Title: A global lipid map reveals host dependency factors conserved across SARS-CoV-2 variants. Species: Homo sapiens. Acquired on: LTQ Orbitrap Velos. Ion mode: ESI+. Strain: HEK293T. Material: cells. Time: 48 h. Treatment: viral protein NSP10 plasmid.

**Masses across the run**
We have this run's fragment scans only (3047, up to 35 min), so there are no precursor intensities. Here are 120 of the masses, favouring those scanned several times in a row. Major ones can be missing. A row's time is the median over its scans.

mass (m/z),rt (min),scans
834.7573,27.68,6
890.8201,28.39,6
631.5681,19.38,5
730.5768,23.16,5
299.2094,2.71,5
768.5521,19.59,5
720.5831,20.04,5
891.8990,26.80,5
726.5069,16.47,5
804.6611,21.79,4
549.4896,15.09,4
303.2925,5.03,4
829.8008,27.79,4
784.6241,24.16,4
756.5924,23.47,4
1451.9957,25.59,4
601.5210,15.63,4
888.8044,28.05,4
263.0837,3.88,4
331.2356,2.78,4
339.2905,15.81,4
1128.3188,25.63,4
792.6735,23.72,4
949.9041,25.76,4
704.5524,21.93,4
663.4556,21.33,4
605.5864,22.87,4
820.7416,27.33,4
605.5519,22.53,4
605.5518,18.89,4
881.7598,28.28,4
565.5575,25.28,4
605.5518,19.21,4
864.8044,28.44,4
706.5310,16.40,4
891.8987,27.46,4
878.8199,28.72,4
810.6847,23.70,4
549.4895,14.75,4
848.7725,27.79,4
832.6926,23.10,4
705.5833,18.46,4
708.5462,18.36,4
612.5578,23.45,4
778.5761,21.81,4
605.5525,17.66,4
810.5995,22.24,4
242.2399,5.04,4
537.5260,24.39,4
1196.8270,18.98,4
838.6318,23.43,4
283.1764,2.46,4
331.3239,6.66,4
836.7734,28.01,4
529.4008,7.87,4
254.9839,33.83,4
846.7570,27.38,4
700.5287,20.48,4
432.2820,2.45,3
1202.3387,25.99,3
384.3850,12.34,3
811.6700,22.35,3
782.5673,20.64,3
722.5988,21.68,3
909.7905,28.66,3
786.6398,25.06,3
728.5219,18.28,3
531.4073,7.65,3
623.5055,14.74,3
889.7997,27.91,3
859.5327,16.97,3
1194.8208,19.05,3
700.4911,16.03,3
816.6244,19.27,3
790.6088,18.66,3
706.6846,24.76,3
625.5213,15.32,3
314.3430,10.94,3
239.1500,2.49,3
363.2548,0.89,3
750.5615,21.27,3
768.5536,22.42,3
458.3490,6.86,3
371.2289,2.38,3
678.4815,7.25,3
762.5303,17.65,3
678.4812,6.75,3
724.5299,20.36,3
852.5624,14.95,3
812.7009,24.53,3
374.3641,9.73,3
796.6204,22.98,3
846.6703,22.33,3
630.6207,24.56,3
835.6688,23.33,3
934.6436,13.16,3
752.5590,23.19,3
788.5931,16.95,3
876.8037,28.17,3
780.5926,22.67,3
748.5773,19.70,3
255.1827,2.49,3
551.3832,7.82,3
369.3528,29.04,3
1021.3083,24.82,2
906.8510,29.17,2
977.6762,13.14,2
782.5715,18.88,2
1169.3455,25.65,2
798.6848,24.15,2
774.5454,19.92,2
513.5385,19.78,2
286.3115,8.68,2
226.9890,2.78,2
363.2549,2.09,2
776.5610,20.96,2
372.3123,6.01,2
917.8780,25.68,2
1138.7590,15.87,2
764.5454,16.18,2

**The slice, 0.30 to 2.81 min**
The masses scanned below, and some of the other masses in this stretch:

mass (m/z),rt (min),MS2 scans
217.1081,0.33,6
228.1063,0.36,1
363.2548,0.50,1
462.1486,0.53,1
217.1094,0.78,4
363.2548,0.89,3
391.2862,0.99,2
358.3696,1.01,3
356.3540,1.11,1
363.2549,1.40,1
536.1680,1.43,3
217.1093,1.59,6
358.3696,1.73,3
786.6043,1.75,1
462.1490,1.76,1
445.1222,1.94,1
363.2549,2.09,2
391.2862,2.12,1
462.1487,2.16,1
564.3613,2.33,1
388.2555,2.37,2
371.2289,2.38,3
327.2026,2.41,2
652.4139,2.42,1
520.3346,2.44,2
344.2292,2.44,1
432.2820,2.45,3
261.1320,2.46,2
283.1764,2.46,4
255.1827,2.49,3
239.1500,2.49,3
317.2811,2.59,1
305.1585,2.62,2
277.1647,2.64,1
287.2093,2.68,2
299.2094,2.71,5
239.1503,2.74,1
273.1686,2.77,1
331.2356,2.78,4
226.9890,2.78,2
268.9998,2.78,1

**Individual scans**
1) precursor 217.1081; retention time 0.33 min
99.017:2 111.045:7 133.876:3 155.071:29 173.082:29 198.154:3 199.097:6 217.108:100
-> Ion C10H17O5+; neutral C10H16O5, RDBE 3; structure open.
Peak assignments:
- 217.108 C10H17O5+ precursor
- 199.097 C10H15O4+ loss of H2O
- 173.082 C8H13O4+ loss of C2H4O
- 155.071 C8H11O3+ loss of C2H6O2
- 111.045 C6H7O2+ loss of C4H10O3

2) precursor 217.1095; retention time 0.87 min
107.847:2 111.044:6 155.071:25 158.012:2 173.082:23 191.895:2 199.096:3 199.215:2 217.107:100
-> Fragments with one fitting formula: 173.082 C8H13O4+, 155.071 C8H11O3+.

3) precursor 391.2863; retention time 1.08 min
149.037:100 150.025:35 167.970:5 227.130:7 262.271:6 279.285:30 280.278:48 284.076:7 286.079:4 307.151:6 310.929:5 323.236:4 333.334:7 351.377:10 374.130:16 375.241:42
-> Ion formula probably C24H39O4+. This scan alone may not settle the call.

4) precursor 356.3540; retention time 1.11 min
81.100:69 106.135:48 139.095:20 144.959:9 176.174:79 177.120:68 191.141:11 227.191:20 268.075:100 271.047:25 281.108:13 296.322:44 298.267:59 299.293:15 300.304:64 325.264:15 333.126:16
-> Ion formula probably C22H46NO2+. This scan alone may not settle the call. Much of the strong signal is not assigned to this ion.

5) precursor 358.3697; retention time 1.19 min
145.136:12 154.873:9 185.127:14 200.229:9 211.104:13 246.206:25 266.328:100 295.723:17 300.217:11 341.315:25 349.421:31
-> Ion formula probably C22H48NO2+. This scan alone may not settle the call. Much of the strong signal is not assigned to this ion.

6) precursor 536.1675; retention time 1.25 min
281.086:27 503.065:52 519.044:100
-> Likely siloxane background ion. This scan alone may not settle the call. Estimated probability 0.93.

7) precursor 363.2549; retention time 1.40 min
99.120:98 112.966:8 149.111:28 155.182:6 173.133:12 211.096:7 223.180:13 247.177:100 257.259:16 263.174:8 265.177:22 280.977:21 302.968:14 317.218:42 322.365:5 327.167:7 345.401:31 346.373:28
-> Ion formula probably C22H35O4+. This scan alone may not settle the call. Much of the strong signal is not assigned to this ion.

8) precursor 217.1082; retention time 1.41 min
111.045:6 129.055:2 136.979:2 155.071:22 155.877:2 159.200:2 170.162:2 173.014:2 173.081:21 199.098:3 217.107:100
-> Precursor loses H2O to 199.098. Tentative formulas, best first: C10H17O5+ 0.85. If right, neutral C10H16O5, [M+H]+. If C10H17O5+: assigned product ions: 173.081 C8H13O4+, 155.071 C8H11O3+, 129.055 C6H9O3+, 111.045 C6H7O2+.

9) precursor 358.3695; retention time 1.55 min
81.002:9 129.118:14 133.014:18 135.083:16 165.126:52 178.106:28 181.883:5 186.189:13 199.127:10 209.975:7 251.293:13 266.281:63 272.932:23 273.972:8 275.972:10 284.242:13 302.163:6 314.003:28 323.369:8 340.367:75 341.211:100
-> Ion formula probably C22H48NO2+. This scan alone may not settle the call. Much of the strong signal is not assigned to this ion.

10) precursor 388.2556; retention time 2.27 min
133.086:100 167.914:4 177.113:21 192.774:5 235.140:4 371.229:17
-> Likely Octaethylene glycol, OCCOCCOCCOCCOCCOCCOCCOCCO (C16H34O9, [M+NH4]+). Estimated probability 0.89.
Possible structures for C16H34O9 [M+NH4]+ (probability):
- Octaethylene glycol, OCCOCCOCCOCCOCCOCCOCCOCCO: 89%
- none of these: 11%
Peak assignments:
- 371.229 C16H35O9+ loss of NH3
- 177.113 C8H17O4+ (*CCOCCOCCOCCO)
- 133.086 C6H13O3+ (*CCOCCOCCO)

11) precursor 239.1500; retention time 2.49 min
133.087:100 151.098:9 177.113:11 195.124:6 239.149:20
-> C10H22O6, seen as [M+H]+; assigned to pentaethylene glycol, OCCOCCOCCOCCOCCO. Estimated probability 0.93. Class: Organooxygen compounds.
Possible structures for C10H22O6 [M+H]+ (probability):
- pentaethylene glycol, OCCOCCOCCOCCOCCO: 93%
- none of these: 7%
Peak assignments:
- 239.149 C10H23O6+ precursor
- 195.124 C8H19O5+ loss of C2H4O
- 177.113 C8H17O4+ (*CCOCCOCCOCCO)
- 151.098 C6H15O4+ (*OCCOCCOCCO)
- 133.087 C6H13O3+ (*CCOCCOCCO)

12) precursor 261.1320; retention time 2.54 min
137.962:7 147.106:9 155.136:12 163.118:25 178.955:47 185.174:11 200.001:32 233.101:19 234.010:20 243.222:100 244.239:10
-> Comes out with scan 11, and the two masses fit one molecule, C10H22O6, as [M+H]+ there and [M+Na]+ here. The ion is then C10H22NaO6+.

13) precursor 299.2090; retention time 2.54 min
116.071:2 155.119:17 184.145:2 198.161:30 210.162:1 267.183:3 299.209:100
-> Tentative formulas, best first: C14H27N4O3+ 0.59. If right, neutral C14H26N4O3, [M+H]+. If C14H27N4O3+: peaks explained: 267.183 C13H23N4O2+, 198.161 C10H20N3O+, 184.145 C9H18N3O+, 155.119 C8H15N2O+, 116.071 C5H10NO2+.

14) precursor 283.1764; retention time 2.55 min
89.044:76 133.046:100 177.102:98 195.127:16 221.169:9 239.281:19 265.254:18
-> The ion is C12H27O7+. This scan alone may not settle the call. Much of the strong signal is not assigned to this ion.

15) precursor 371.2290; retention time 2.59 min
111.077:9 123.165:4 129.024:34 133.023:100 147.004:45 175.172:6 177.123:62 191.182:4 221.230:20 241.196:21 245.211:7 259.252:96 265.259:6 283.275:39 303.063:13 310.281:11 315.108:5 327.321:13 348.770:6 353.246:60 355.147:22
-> This mass peaks at the same time as that of scan 10, and the two masses fit one molecule, C16H34O9, as [M+NH4]+ there and [M+H]+ here. So this ion is probably C16H35O9+.

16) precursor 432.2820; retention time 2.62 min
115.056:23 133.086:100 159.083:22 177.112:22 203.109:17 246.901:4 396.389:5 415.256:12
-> Likely Nonaethylene glycol, OCCOCCOCCOCCOCCOCCOCCOCCOCCO (C18H38O10, [M+NH4]+). Estimated probability 0.78. Class: Organooxygen compounds.
Possible structures for C18H38O10 [M+NH4]+ (probability):
- Nonaethylene glycol, OCCOCCOCCOCCOCCOCCOCCOCCOCCO: 78%
- none of these: 22%
Peak assignments:
- 415.256 C18H39O10+ loss of NH3
- 177.112 C8H17O4+ (*CCOCCOCCOCCO)
- 133.086 C6H13O3+ (*CCOCCOCCO)

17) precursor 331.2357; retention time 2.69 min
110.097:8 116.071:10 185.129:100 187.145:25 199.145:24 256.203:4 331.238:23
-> Fragments with one fitting formula: 116.071 C5H10NO2+, 110.097 C7H12N+. Tentative formulas, best first: C15H31N4O4+ 0.13.

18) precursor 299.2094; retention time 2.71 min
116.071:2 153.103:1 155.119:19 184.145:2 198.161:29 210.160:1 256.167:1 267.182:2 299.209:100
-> Fragments with one fitting formula: 155.119 C8H15N2O+, 116.071 C5H10NO2+. Tentative formulas, best first: C14H27N4O3+ 0.15.

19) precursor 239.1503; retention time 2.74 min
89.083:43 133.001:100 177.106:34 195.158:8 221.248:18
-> Ion formula probably C10H23O6+. This scan alone may not settle the call. Much of the strong signal is not assigned to this ion.

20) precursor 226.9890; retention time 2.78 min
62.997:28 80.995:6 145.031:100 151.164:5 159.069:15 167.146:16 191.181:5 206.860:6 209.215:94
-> Likely salt cluster ion: C4H7O5Na4+. This scan alone may not settle the call. Estimated probability 0.95.

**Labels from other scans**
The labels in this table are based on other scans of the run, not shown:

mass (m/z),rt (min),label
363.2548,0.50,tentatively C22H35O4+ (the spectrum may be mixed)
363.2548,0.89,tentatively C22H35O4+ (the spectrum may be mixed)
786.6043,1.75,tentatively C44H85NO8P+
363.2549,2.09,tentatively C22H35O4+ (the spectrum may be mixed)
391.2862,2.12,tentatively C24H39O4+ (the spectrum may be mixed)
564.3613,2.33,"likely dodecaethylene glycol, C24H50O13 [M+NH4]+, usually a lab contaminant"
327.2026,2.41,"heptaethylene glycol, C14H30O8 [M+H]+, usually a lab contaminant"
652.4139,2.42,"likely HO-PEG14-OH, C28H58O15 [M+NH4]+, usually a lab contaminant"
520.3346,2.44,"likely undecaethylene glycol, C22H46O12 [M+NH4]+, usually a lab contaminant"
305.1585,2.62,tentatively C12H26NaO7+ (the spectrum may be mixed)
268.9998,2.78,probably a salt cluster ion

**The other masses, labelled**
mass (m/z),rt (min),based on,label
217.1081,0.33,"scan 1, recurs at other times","C10H17O5+ (perhaps background, or a peak's tail)"
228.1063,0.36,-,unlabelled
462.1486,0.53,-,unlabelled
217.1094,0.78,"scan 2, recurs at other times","unlabelled (perhaps background, or a peak's tail)"
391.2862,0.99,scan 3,tentatively C24H39O4+
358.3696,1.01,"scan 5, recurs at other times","tentatively C22H48NO2+ (the spectrum may be mixed) (perhaps background, or a peak's tail)"
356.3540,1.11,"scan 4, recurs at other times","tentatively C22H46NO2+ (the spectrum may be mixed) (perhaps background, or a peak's tail)"
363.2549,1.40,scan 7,tentatively C22H35O4+ (the spectrum may be mixed)
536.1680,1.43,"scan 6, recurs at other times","probably a siloxane background ion (perhaps background, or a peak's tail)"
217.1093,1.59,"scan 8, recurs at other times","unlabelled (perhaps background, or a peak's tail)"
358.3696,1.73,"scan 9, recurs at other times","tentatively C22H48NO2+ (the spectrum may be mixed) (perhaps background, or a peak's tail)"
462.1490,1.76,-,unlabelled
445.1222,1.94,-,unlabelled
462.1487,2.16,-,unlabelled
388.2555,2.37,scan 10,"likely Octaethylene glycol, C16H34O9 [M+NH4]+, usually a lab contaminant"
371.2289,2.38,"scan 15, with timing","probably [M+H]+ of the molecule that gives 388.2555 (likely Octaethylene glycol), usually a lab contaminant"
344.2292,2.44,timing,"probably [M+NH4]+ of the molecule that gives 327.2026 (heptaethylene glycol), usually a lab contaminant"
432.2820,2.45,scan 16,"likely Nonaethylene glycol, C18H38O10 [M+NH4]+, usually a lab contaminant"
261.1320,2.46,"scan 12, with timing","probably [M+Na]+ of the molecule that gives 239.1500 (pentaethylene glycol), usually a lab contaminant"
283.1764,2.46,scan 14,probably C12H27O7+ (the spectrum may be mixed)
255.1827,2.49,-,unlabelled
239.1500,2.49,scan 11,"pentaethylene glycol, C10H22O6 [M+H]+, usually a lab contaminant"
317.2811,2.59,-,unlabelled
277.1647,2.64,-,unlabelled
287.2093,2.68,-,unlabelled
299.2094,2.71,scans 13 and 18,unlabelled
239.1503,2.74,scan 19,tentatively C10H23O6+ (the spectrum may be mixed)
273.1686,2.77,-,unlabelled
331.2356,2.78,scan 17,unlabelled
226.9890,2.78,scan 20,probably a salt cluster ion

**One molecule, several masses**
- At 2.37 min, 2 masses probably come from one molecule, likely Octaethylene glycol (C16H34O9), usually a lab contaminant: 388.2555 [M+NH4]+ and 371.2289 [M+H]+.
- At 2.41 min, 2 masses probably come from one molecule, heptaethylene glycol (C14H30O8), usually a lab contaminant: 327.2026 [M+H]+ and 344.2292 [M+NH4]+.
- At 2.49 min, 2 masses probably come from one molecule, pentaethylene glycol (C10H22O6), usually a lab contaminant: 239.1500 [M+H]+ and 261.1320 [M+Na]+.